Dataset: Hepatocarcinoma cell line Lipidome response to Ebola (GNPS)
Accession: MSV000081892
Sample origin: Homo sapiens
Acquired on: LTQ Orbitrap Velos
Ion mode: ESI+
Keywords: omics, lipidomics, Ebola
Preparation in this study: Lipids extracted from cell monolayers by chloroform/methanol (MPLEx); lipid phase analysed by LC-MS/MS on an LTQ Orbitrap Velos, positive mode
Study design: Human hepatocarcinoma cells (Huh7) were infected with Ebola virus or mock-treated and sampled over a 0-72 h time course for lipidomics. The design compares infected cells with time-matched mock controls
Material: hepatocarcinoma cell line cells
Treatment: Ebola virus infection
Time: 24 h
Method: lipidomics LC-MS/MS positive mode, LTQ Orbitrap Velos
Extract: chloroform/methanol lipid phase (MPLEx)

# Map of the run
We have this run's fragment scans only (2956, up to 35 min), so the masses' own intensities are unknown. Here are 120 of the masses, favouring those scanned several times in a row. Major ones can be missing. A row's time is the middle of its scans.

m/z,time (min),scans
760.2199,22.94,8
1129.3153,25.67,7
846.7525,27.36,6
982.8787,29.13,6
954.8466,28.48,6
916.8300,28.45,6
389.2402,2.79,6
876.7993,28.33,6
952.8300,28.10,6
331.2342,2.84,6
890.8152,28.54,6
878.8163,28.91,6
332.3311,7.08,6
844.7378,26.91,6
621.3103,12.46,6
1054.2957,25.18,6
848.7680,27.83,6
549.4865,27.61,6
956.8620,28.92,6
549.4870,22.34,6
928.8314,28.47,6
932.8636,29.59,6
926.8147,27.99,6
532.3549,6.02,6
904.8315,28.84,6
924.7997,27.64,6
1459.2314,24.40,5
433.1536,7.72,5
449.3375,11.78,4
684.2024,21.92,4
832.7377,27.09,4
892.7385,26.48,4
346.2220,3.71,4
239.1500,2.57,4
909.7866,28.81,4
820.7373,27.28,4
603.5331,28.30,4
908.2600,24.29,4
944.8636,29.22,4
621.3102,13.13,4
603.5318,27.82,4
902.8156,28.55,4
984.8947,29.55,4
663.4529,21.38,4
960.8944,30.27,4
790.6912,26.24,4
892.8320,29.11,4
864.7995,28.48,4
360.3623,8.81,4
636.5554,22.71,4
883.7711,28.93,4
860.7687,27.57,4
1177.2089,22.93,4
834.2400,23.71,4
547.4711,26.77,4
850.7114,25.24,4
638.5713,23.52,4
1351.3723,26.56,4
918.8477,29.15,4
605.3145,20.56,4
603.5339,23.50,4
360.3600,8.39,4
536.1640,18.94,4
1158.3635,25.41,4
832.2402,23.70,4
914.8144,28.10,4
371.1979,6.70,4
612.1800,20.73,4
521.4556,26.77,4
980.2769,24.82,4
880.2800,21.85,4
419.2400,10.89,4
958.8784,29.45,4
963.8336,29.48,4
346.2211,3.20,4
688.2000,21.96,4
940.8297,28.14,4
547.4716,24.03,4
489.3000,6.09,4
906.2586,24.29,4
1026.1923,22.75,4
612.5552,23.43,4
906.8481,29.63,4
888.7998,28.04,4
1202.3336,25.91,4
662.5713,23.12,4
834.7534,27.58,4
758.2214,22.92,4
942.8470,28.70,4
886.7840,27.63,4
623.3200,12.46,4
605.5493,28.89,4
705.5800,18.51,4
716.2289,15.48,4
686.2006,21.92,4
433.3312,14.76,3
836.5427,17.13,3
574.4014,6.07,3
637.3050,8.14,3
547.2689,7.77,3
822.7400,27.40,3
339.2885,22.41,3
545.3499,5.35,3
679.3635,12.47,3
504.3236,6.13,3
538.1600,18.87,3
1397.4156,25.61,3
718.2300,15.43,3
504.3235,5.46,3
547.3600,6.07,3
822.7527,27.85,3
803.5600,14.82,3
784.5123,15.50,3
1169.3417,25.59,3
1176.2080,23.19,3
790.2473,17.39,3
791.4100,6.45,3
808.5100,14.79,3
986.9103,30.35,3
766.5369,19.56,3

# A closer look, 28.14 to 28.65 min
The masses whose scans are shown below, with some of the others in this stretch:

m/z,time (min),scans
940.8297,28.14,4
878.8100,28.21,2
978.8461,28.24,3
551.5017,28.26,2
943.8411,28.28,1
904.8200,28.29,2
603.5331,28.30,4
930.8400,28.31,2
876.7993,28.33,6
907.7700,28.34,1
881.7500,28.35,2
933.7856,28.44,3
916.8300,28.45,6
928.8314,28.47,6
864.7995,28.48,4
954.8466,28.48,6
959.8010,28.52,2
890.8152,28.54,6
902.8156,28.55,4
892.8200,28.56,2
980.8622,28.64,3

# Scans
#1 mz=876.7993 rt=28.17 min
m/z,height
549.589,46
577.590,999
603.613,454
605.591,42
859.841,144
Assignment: Likely formula C55H102O6 ([M+NH4]+, ion C55H106NO6+). Confidence 0.93. Likely class: Glycerolipids. This scan alone may not settle the call.
Peak formulas, by exact mass:
- m/z 577.590 C39H77O2+

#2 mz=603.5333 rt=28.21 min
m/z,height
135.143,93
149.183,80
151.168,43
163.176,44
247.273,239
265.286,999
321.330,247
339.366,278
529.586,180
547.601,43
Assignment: Best ion formula, uncertain: C39H71O4+. This scan alone may not settle the call.

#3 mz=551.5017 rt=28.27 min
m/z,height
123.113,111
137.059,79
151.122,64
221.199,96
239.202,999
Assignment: Best ion formula, uncertain: C35H67O4+. This scan alone may not settle the call.

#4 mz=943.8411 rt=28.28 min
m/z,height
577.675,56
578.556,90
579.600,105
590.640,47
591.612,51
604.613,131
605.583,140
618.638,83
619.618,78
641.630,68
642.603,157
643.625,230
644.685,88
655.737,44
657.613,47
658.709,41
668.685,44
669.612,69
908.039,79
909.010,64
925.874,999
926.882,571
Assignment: Composition C59H111N2O6+; not identified further. Another ion of the same compound would help confirm this. Much of the strong signal is not assigned to this ion.

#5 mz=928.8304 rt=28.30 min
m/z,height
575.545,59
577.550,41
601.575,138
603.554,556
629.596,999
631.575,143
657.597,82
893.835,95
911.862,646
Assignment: Best ion formula, uncertain: C59H110NO6+. Confidence 0.52.
Peak formulas, by exact mass:
- m/z 603.554 C36H75O6+
- m/z 601.575 C37H77O5+

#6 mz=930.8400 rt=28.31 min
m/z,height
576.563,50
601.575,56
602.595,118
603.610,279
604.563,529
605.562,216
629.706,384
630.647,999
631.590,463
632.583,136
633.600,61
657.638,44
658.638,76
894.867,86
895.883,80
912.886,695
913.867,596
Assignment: Best ion formula, uncertain: C59H110NO6+. The selected precursor is its M+2 isotope peak.

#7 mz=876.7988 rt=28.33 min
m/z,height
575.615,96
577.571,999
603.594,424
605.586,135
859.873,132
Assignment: Composition C55H106NO6+; not identified further. This scan alone may not settle the call.

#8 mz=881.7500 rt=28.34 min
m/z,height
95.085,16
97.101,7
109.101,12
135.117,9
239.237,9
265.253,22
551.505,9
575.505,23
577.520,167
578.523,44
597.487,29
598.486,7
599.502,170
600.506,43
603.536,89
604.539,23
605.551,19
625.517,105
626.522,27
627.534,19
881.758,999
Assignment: By mass alone: 135.117 C10H15+, 109.101 C8H13+, 95.085 C7H11+. Formula: undetermined. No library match.

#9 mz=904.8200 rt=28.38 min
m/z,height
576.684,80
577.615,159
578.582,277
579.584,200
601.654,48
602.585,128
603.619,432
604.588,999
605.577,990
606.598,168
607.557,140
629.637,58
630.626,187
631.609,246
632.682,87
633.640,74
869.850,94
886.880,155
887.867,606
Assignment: Best ion formula, uncertain: C57H108NO6+. The selected precursor is its M+2 isotope peak.

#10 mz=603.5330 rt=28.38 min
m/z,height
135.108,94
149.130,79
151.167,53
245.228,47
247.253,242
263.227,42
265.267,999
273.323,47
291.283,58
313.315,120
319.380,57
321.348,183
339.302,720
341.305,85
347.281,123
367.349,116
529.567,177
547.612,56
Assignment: Best ion formula, uncertain: C39H71O4+. This scan alone may not settle the call.

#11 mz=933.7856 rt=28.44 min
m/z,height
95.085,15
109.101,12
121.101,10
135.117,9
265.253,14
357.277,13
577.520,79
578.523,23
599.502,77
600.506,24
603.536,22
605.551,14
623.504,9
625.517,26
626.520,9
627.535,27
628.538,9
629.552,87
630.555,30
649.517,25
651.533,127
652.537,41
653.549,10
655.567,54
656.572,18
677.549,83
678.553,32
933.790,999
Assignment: Likely formula C59H106O6 ([M+Na]+, ion C59H106NaO6+). Confidence 0.87.
Peak formulas, by exact mass:
- m/z 933.790 C59H106NaO6+ (precursor)
- m/z 677.549 C43H74NaO4+
- m/z 655.567 C43H75O4+
- m/z 649.517 C41H70NaO4+
- m/z 629.552 C41H73O4+
- m/z 603.536 C39H71O4+
- m/z 577.520 C37H69O4+
- m/z 357.277 C22H38NaO2+
- m/z 265.253 C18H33O+
- m/z 135.117 C10H15+
- m/z 121.101 C9H13+
- m/z 109.101 C8H13+
- m/z 95.085 C7H11+

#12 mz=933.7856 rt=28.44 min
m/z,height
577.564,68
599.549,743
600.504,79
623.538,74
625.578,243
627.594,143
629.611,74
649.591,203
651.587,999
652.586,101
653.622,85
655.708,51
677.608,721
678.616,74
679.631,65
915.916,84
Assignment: Best ion formula, uncertain: C59H106NaO6+. This scan alone may not settle the call.

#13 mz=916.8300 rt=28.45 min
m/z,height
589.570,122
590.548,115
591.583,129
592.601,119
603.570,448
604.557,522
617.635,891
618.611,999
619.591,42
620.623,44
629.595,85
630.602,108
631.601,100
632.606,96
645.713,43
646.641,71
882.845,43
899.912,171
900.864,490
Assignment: Best ion formula, uncertain: C58H110NO6+.

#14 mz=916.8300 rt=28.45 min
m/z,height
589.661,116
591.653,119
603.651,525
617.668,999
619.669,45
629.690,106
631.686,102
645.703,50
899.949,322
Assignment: Best ion formula, uncertain: C58H110NO6+.

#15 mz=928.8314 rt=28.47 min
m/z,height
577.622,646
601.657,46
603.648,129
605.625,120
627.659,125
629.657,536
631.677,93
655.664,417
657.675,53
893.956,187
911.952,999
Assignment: Appears at about the same time as scan 11, and the two masses fit one molecule, C59H106O6, as [M+Na]+ there and [M+NH4]+ here. So this ion is probably C59H110NO6+.

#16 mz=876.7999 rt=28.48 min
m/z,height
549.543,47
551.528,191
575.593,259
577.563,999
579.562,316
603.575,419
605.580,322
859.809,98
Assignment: Best ion formula, uncertain: C55H106NO6+.

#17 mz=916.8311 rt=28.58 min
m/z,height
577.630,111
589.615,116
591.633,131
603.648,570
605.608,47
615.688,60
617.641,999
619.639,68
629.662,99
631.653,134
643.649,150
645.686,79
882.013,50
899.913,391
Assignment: Composition C58H110NO6+; not identified further. This scan alone may not settle the call.

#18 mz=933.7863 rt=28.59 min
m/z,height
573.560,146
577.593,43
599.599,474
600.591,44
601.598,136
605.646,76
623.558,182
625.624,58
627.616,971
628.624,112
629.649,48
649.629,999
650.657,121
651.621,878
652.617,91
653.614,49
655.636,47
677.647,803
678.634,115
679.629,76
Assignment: Likely formula C59H106O6 ([M+Na]+, ion C59H106NaO6+). This scan alone may not settle the call. Confidence 0.80.
Peak formulas, by exact mass:
- m/z 678.634 C47H82O2+•
- m/z 677.647 C44H85O4+
- m/z 655.636 C43H84NaO2+
- m/z 649.629 C46H81O+
- m/z 625.624 C42H82NaO+
- m/z 623.558 C37H76NaO5+
- m/z 599.599 C38H79O4+
- m/z 577.593 C39H77O2+

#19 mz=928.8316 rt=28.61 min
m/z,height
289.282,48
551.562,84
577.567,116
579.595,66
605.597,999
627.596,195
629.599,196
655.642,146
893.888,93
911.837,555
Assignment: Comes out with scan 11, and the two masses fit one molecule, C59H106O6, as [M+Na]+ there and [M+NH4]+ here. That would make the ion C59H110NO6+.

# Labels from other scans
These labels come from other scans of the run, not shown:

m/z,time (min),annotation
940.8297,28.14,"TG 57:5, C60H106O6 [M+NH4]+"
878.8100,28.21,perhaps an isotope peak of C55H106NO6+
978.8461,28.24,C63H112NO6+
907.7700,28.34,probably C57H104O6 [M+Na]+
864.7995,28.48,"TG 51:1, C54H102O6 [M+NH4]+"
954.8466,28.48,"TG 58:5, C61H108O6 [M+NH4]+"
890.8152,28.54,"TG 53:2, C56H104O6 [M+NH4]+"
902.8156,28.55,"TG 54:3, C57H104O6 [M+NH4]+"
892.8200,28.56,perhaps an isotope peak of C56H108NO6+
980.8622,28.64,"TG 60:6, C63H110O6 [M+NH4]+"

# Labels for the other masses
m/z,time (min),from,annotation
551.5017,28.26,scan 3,tentatively C35H67O4+
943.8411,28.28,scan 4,probably C59H111N2O6+ (the spectrum may be mixed)
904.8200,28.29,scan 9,perhaps an isotope peak of C57H108NO6+
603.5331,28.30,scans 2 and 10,tentatively C39H71O4+
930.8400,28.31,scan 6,perhaps an isotope peak of C59H110NO6+
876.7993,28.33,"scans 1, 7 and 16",probably C55H102O6 [M+NH4]+
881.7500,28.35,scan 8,unknown
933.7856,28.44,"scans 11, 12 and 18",probably C59H106O6 [M+Na]+
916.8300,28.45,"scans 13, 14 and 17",tentatively C58H110NO6+
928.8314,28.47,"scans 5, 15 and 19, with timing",probably [M+NH4]+ of the molecule that gives 933.7856 (C59H106O6)
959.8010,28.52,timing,probably [M+Na]+ of the molecule that gives 954.8466 (TG 58:5)

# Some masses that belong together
- At 28.44 min, 2 masses probably come from one molecule, C59H106O6: 933.7856 [M+Na]+ and 928.8314 [M+NH4]+.
- At 28.48 min, 2 masses probably come from one molecule, TG 58:5 (C61H108O6): 954.8466 [M+NH4]+ and 959.8010 [M+Na]+.